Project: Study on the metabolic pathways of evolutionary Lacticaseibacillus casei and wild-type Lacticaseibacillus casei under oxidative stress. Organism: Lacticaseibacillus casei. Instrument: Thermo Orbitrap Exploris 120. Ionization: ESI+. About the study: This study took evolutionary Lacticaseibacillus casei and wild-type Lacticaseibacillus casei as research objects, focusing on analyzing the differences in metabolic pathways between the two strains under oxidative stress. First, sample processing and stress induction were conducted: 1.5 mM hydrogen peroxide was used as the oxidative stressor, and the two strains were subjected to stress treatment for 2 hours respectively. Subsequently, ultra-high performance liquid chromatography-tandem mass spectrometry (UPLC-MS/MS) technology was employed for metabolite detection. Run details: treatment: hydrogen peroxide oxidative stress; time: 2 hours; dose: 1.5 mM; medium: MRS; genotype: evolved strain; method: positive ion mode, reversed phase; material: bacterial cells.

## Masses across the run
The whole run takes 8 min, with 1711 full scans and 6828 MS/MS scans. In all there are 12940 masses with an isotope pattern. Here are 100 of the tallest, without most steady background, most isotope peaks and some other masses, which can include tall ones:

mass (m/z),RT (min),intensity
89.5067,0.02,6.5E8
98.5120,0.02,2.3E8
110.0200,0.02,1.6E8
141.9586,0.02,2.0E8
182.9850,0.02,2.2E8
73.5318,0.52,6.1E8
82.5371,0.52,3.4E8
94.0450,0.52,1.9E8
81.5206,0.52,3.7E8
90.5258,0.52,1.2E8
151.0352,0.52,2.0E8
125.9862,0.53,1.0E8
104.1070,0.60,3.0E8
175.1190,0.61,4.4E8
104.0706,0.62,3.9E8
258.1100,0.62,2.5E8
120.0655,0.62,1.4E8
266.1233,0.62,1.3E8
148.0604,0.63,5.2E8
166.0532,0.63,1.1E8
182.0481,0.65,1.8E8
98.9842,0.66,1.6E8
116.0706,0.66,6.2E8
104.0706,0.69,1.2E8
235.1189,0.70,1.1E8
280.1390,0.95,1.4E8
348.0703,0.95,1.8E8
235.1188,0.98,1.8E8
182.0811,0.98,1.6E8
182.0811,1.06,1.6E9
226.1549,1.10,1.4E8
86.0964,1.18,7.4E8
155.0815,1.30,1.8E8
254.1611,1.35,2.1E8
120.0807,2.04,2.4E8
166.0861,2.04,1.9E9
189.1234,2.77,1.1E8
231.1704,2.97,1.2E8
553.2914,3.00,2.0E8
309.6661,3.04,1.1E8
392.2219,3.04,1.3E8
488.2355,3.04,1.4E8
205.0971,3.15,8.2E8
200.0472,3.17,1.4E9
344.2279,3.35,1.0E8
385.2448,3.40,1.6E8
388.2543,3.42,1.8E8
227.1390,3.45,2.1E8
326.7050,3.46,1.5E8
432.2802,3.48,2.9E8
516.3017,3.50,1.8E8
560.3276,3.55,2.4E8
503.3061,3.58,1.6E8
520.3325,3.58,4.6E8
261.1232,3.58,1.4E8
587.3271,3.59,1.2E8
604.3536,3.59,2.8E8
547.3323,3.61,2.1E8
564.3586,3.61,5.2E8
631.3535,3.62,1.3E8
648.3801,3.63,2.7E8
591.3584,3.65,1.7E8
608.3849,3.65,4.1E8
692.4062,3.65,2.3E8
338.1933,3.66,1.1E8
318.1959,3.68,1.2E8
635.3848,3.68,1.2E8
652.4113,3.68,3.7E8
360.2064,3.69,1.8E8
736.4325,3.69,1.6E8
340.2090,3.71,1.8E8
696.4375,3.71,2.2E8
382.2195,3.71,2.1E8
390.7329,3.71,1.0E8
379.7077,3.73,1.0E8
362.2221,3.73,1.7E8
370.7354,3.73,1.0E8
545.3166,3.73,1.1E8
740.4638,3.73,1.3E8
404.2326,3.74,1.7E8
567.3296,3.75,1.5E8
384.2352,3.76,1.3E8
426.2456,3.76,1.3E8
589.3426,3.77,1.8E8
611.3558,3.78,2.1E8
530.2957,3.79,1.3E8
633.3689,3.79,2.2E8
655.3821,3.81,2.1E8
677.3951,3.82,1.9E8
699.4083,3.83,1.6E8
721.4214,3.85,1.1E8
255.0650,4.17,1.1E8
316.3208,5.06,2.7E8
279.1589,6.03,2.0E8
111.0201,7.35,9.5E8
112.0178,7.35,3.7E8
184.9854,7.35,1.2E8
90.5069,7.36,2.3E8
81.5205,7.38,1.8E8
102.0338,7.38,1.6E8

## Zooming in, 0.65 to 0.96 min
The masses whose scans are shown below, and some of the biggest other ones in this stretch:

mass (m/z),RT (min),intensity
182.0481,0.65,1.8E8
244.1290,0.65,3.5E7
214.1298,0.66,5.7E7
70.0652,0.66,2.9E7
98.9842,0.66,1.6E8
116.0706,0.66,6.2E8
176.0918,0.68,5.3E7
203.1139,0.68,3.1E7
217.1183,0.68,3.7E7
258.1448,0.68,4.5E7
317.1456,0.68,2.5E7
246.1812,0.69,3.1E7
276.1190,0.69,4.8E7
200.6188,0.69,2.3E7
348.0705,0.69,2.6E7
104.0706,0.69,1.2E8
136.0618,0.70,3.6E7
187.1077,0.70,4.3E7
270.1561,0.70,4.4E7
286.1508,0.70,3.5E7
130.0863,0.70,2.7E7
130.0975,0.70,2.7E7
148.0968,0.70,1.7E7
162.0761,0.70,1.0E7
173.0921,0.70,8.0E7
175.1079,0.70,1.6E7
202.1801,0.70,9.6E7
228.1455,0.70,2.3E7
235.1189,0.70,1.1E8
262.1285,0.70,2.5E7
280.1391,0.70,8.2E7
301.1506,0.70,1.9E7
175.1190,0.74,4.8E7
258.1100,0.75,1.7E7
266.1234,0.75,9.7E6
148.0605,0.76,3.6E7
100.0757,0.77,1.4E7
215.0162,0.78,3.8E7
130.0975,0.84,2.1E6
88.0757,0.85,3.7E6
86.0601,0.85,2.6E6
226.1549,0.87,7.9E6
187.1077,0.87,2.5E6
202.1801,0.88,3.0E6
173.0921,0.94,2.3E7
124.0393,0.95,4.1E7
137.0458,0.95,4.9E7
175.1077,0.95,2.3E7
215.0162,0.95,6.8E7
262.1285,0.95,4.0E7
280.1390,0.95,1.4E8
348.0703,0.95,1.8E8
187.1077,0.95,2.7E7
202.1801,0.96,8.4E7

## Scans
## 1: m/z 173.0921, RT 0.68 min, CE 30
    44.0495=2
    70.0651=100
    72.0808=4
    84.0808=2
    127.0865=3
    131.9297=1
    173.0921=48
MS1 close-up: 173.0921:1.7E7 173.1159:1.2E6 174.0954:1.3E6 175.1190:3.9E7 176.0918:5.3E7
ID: Likely formula C7H12N2O3 ([M+H]+, ion C7H13N2O3+).
Peak formulas, by exact mass: 173.0921 precursor; 72.0808 C4H10N+; 70.0651 C4H8N+

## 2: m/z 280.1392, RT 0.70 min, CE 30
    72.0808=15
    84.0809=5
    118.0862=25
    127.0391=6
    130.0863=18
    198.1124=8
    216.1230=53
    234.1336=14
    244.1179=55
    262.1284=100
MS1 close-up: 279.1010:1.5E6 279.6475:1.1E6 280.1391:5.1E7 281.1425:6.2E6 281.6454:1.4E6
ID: Level 3: related to the [M+H]+ ion of a known compound, CC(C)CC(NC(C=O)C(O)C(O)C(O)CO)C(=O)O, with -CH2 (-14.0157 Da). Ion C11H22NO7+, neutral C11H21NO7. The formula is firmer than the structure.
Peak formulas, by exact mass: 262.1284 C11H20NO6+ (H2O lost); 244.1179 C11H18NO5+ (2 H2O lost); 234.1336 C10H20NO5+ (CH2O2 lost); 216.1230 C10H18NO4+ (CH2O2 + H2O lost); 198.1124 C10H16NO3+; 127.0391 C6H7O3+; 118.0862 C5H12NO2+; 72.0808 C4H10N+

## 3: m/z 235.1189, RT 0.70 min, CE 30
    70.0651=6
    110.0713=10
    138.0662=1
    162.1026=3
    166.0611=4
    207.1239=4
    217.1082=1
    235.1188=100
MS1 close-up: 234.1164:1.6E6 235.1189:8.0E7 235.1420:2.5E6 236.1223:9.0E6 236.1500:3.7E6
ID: [M+H]+, C11H14N4O2, O=C1NC(Cc2cnc[nH]2)C(=O)N2CCCC12, Cyclo(his-pro) [level 2]. Belongs to Organic acids and derivatives / Carboxylic acids and derivatives.
Peak formulas, by exact mass: 235.1188 precursor; 217.1082 C11H13N4O+ (H2O lost); 207.1239 C10H15N4O+ (CO lost); 166.0611 C7H8N3O2+ (C4H7N lost); 162.1026 C9H12N3+ (C2H3NO2 lost); 138.0662 C6H8N3O+ (C5H7NO lost); 110.0713 C5H8N3+ histidine immonium; 70.0651 C4H8N+ pyrrolinium (proline/pyrrolidine immonium)

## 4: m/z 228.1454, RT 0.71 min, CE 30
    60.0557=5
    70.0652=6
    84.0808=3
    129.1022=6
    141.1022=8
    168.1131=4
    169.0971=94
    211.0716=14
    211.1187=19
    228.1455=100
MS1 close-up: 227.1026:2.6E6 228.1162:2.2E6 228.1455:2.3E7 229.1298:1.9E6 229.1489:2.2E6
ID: Likely formula C9H17N5O2 ([M+H]+, ion C9H18N5O2+). Likely class: Carboxylic acids and derivatives.
Peak formulas, by exact mass: 228.1455 precursor; 211.1187 C9H15N4O2+ (NH3 lost); 169.0971 C8H13N2O2+ (CH5N3 lost); 168.1131 C8H14N3O+ (CH4N2O lost); 141.1022 C7H13N2O+ (C2H5N3O lost); 129.1022 C6H13N2O+ (C3H5N3O lost); 70.0652 C4H8N+
Possible structures for C9H17N5O2 [M+H]+ (probability): 13% CC1NC(=O)C(CCCNC(=N)N)NC1=O (in silico); 87% none of these

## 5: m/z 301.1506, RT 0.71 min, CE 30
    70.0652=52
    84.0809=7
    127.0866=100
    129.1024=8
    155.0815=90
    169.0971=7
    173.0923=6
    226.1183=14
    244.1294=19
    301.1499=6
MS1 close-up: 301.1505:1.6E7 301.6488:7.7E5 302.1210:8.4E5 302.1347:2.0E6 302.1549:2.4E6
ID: Likely formula C12H20N4O5 ([M+H]+, ion C12H21N4O5+). Likely class: Polypeptides.
Peak formulas, by exact mass: 301.1499 precursor; 244.1294 C10H18N3O4+ (C2H3NO lost); 226.1183 C10H16N3O3+ (C2H5NO2 lost); 173.0923 C7H13N2O3+; 169.0971 C8H13N2O2+; 155.0815 C7H11N2O2+; 129.1024 C6H13N2O+; 127.0866 C6H11N2O+; 84.0809 C5H10N+; 70.0652 C4H8N+

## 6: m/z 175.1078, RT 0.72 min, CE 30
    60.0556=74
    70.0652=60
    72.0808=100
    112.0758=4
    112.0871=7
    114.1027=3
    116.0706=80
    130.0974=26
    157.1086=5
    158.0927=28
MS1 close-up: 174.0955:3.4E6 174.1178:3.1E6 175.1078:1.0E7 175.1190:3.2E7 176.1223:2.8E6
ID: Likely formula C7H14N2O3 ([M+H]+, ion C7H15N2O3+). Likely class: Carboxylic acids and derivatives.
Peak formulas, by exact mass: 116.0706 C5H10NO2+ (C2H5NO lost); 112.0758 C6H10NO+ (CH5NO2 lost); 72.0808 C4H10N+; 70.0652 C4H8N+
Possible structures for C7H14N2O3 [M+H]+ (probability): 49% Gly-Val, CC(C)C(NC(=O)CN)C(=O)O; 51% none of these

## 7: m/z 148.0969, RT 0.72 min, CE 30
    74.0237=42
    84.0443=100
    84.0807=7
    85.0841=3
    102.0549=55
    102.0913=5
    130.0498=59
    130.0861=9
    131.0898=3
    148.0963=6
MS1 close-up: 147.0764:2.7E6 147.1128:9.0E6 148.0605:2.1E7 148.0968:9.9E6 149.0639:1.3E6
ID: Composition C6H14NO3+; not identified further. Likely class: Carboxylic acids and derivatives.
Peak formulas, by exact mass: 148.0963 precursor; 130.0861 C6H12NO2+ (H2O lost); 102.0913 C5H12NO+ (CH2O2 lost); 102.0549 C4H8NO2+ (C2H6O lost); 84.0807 C5H10N+ (CH2O2 + H2O lost); 84.0443 C4H6NO+; 74.0237 C2H4NO2+ (C4H10O lost)

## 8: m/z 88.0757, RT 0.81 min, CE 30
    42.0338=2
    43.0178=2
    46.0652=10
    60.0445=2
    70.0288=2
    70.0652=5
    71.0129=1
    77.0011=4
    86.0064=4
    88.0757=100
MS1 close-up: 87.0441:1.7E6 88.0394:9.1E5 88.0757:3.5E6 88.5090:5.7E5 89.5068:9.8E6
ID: Likely formula C4H9NO ([M+H]+, ion C4H10NO+).
Peak formulas, by exact mass: 88.0757 precursor; 70.0652 C4H8N+ (H2O lost); 60.0445 C2H6NO+ (C2H4 lost); 46.0652 C2H8N+ (C2H2O lost); 43.0178 C2H3O+ (C2H7N lost); 42.0338 C2H4N+ (C2H6O lost)
Possible structures for C4H9NO [M+H]+ (probability): 31% Dimethylacetamide, CC(=O)N(C)C; 5% N-ethylacetamide, CCNC(C)=O; 3% Isobutyramide, CC(C)C(N)=O; 61% none of these

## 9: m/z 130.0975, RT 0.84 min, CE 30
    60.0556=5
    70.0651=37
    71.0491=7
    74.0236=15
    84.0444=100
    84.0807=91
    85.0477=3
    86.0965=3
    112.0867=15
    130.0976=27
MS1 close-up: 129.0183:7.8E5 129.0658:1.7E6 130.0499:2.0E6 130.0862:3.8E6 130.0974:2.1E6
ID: Composition C5H12N3O+; not identified further. Possibly formed in the source.
Peak formulas, by exact mass: 130.0976 precursor; 112.0867 C5H10N3+ (H2O lost); 84.0444 C4H6NO+ (CH6N2 lost); 71.0491 C4H7O+ (CH5N3 lost); 70.0651 C4H8N+ (CH4N2O lost)

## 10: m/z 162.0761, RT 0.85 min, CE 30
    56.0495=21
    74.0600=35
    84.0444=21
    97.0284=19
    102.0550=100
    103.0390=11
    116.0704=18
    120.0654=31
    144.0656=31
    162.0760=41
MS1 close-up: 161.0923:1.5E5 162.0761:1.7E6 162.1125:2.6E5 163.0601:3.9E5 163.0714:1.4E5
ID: Composition C6H12NO4+; not identified further. Likely class: Carboxylic acids and derivatives. Possibly formed in the source.
Peak formulas, by exact mass: 162.0760 precursor; 144.0656 C6H10NO3+ (H2O lost); 120.0654 C4H10NO3+ (C2H2O lost); 116.0704 C5H10NO2+ (CH2O2 lost); 103.0390 C4H7O3+ (C2H5NO lost); 102.0550 C4H8NO2+ (C2H4O2 lost); 97.0284 C5H5O2+; 84.0444 C4H6NO+ (C2H6O3 lost); 74.0600 C3H8NO+ (C3H4O3 lost); 56.0495 C3H6N+

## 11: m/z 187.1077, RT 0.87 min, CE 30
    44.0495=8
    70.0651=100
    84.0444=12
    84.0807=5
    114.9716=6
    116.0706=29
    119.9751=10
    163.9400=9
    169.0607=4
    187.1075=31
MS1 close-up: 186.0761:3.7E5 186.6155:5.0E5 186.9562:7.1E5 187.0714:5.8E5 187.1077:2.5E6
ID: Composition C8H15N2O3+; not identified further. Likely class: Carboxylic acids and derivatives.
Peak formulas, by exact mass: 187.1075 precursor; 116.0706 C5H10NO2+ (C3H5NO lost); 84.0807 C5H10N+; 84.0444 C4H6NO+; 70.0651 C4H8N+; 44.0495 C2H6N+

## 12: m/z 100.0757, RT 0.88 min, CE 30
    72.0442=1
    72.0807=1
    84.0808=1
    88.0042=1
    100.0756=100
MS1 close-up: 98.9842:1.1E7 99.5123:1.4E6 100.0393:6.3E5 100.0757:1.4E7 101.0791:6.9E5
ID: Composition C5H10NO+; not identified further.
Peak formulas, by exact mass: 100.0756 precursor; 72.0807 C4H10N+ (CO lost); 72.0442 C3H6NO+ (C2H4 lost)
Possible structures (probability): 12% 1-methylazetidin-1-ium-1-carbaldehyde, C[N+]1(C=O)CCC1 as [M]+; 9% 1,3,3-trimethylaziridin-2-one, CN1C(=O)C1(C)C as [M+H]+; 4% 5-methyl-4-methylidene-1,2-oxazolidine, C=C1CNOC1C as [M+H]+; 75% none of these

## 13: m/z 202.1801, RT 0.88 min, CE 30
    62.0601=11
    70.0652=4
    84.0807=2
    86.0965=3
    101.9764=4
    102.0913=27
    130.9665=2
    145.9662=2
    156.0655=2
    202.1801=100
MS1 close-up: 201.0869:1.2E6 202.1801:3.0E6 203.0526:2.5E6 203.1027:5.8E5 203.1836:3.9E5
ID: Composition C11H24NO2+; not identified further.
Peak formulas, by exact mass: 202.1801 precursor; 102.0913 C5H12NO+; 86.0965 C5H12N+; 84.0807 C5H10N+; 70.0652 C4H8N+; 62.0601 C2H8NO+

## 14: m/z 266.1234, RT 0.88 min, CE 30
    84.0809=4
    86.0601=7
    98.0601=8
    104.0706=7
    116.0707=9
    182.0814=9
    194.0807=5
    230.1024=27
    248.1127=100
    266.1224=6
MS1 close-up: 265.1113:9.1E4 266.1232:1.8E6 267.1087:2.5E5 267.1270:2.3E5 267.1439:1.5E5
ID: Level 3: related to the [M+H]+ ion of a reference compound, O=CC(NCC(O)CO)C(O)C(O)C(O)CO, with +C (+12.0000 Da). So [M+H]+ of C10H19NO7. The scaffold is a hypothesis.
Peak formulas, by exact mass: 266.1224 precursor; 248.1127 C10H18NO6+ (H2O lost); 230.1024 C10H16NO5+ (2 H2O lost); 194.0807 C10H12NO3+; 182.0814 C9H12NO3+; 116.0707 C5H10NO2+; 104.0706 C4H10NO2+; 98.0601 C5H8NO+; 86.0601 C4H8NO+

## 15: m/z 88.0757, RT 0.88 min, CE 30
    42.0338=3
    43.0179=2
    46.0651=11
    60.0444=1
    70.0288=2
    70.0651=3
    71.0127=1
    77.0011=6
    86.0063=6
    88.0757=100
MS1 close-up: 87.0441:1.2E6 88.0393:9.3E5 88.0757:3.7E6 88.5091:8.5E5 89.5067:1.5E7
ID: Composition C4H10NO+; not identified further. Possibly formed in the source.
Peak formulas, by exact mass: 88.0757 precursor; 70.0651 C4H8N+ (H2O lost); 60.0444 C2H6NO+ (C2H4 lost); 46.0651 C2H8N+ (C2H2O lost); 43.0179 C2H3O+ (C2H7N lost); 42.0338 C2H4N+ (C2H6O lost)

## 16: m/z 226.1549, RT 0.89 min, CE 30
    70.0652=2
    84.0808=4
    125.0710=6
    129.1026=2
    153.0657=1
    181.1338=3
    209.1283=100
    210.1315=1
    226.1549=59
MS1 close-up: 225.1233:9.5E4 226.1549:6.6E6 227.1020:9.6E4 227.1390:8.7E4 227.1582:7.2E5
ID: Likely formula C11H19N3O2 ([M+H]+, ion C11H20N3O2+). Likely class: Carboxylic acids and derivatives.
Peak formulas, by exact mass: 226.1549 precursor; 209.1283 C11H17N2O2+ (NH3 lost); 125.0710 C6H9N2O+
Possible structures for C11H19N3O2 [M+H]+ (probability): 40% NCCCCC1NC(=O)C2CCCN2C1=O; 60% none of these

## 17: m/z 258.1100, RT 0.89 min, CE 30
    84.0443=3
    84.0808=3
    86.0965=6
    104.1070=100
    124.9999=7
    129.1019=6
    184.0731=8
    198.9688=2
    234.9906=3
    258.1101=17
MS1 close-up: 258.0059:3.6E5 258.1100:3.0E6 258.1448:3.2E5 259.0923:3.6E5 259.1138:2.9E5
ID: [M]+ of Glycero-3-phosphocholine (C8H21NO6P); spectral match. C[N+](C)(C)CCOP(=O)(O)OCC(O)CO. Belongs to Glycerophospholipids.
Peak formulas, by exact mass: 258.1101 precursor; 184.0731 C5H15NO4P+ (C3H6O2 lost); 124.9999 C2H6O4P+; 104.1070 C5H14NO+; 86.0965 C5H12N+

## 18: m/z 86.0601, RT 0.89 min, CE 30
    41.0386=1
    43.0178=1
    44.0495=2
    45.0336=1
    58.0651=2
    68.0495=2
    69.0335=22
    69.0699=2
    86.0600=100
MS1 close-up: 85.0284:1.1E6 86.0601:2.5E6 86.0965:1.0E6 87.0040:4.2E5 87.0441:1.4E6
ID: Composition C4H8NO+; not identified further.
Peak formulas, by exact mass: 86.0600 precursor; 69.0335 C4H5O+ (NH3 lost); 68.0495 C4H6N+ (H2O lost); 58.0651 C3H8N+ (CO lost); 44.0495 C2H6N+ (C2H2O lost); 41.0386 C3H5+ (CH3NO lost)

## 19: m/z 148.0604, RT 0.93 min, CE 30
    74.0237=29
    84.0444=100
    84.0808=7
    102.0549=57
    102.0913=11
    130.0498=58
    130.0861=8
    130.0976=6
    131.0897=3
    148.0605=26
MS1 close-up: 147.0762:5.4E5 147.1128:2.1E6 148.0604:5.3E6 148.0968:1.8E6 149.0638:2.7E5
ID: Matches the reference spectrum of glutamic acid. Formula C5H9NO4, ion [M+H]+, structure NC(CCC(=O)O)C(=O)O. Class: Carboxylic acids and derivatives.
Peak formulas, by exact mass: 148.0605 precursor; 130.0498 C5H8NO3+ (H2O lost); 102.0549 C4H8NO2+ (CH2O2 lost); 84.0444 C4H6NO+ (CH2O2 + H2O lost)

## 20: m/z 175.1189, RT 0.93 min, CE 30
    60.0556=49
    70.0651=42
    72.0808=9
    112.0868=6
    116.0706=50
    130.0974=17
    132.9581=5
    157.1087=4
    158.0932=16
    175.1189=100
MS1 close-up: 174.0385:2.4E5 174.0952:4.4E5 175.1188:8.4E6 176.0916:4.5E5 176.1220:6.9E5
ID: [M+H]+, C6H14N4O2, N=C(N)NCCCC(N)C(=O)O, Arginine [level 2]. Belongs to Organic acids and derivatives > Carboxylic acids and derivatives.
Peak formulas, by exact mass: 175.1189 precursor; 158.0932 C6H12N3O2+ (NH3 lost); 157.1087 C6H13N4O+ (H2O lost); 130.0974 C5H12N3O+ (CH3NO lost); 116.0706 C5H10NO2+ (piece *CCCC(N)C(=O)O); 112.0868 C5H10N3+ (CH5NO2 lost); 72.0808 C4H10N+; 70.0651 C4H8N+

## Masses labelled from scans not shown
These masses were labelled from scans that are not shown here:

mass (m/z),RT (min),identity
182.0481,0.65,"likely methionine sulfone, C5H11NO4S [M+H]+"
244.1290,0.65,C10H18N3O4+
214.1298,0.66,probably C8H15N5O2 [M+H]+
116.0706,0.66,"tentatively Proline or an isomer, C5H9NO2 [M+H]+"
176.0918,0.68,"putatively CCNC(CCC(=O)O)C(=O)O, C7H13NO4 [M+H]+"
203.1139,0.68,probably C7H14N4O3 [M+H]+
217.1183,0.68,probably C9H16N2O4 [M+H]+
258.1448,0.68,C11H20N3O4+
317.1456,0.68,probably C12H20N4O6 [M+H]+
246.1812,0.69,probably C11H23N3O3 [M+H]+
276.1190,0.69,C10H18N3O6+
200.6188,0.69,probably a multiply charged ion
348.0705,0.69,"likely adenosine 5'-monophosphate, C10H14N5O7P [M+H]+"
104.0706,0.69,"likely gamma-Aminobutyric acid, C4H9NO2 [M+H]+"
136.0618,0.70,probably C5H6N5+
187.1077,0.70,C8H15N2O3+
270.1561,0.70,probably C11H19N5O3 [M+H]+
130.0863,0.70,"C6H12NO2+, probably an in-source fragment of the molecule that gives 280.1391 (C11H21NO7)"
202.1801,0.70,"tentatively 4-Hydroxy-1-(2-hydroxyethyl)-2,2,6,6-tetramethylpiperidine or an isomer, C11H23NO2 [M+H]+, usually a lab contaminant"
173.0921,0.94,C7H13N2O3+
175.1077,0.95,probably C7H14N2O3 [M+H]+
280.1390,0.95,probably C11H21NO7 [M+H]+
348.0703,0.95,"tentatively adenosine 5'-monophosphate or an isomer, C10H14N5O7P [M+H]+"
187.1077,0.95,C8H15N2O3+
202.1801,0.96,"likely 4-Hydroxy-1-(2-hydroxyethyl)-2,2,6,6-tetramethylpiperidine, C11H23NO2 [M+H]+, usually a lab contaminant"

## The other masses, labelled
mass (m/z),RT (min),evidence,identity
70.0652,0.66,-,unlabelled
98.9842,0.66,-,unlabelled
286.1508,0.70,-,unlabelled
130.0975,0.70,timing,probably an in-source fragment of the molecule that gives 175.1190 (putatively Arginine)
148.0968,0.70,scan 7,C6H14NO3+
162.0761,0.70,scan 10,C6H12NO4+
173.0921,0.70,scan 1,probably C7H12N2O3 [M+H]+
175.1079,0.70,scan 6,probably C7H14N2O3 [M+H]+
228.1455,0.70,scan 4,probably C9H17N5O2 [M+H]+
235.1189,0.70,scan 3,"putatively Cyclo(his-pro), C11H14N4O2 [M+H]+"
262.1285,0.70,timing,probably [M+H-H2O]+ of the molecule that gives 280.1391 (C11H21NO7)
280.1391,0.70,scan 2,probably C11H21NO7 [M+H]+
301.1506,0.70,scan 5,probably C12H20N4O5 [M+H]+
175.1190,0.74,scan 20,"putatively Arginine, C6H14N4O2 [M+H]+"
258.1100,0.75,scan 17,"putatively Glycero-3-phosphocholine, C8H21NO6P [M]+"
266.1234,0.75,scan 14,probably C10H19NO7 [M+H]+
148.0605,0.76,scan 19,"putatively glutamic acid, C5H9NO4 [M+H]+"
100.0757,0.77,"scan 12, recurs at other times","C5H10NO+ (perhaps background, or a peak's tail)"
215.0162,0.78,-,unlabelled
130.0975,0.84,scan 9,C5H12N3O+
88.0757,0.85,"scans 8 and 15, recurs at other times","probably C4H9NO [M+H]+ (perhaps background, or a peak's tail)"
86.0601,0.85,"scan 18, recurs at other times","C4H8NO+ (perhaps background, or a peak's tail)"
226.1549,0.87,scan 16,probably C11H19N3O2 [M+H]+
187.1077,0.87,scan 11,C8H15N2O3+
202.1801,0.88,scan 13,C11H24NO2+
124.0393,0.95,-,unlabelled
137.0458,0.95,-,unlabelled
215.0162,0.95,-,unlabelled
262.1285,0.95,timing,probably [M+H-H2O]+ of the molecule that gives 280.1390 (C11H21NO7)

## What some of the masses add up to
- At 0.70 min, 3 masses probably come from one molecule, C11H21NO7: 280.1391 [M+H]+, 262.1285 [M+H-H2O]+ and 130.0863 fragment.
- At 0.74 min, 2 masses probably come from one molecule, putatively Arginine (C6H14N4O2): 175.1190 [M+H]+ and 130.0975 fragment.
- At 0.95 min, 2 masses probably come from one molecule, C11H21NO7: 280.1390 [M+H]+ and 262.1285 [M+H-H2O]+.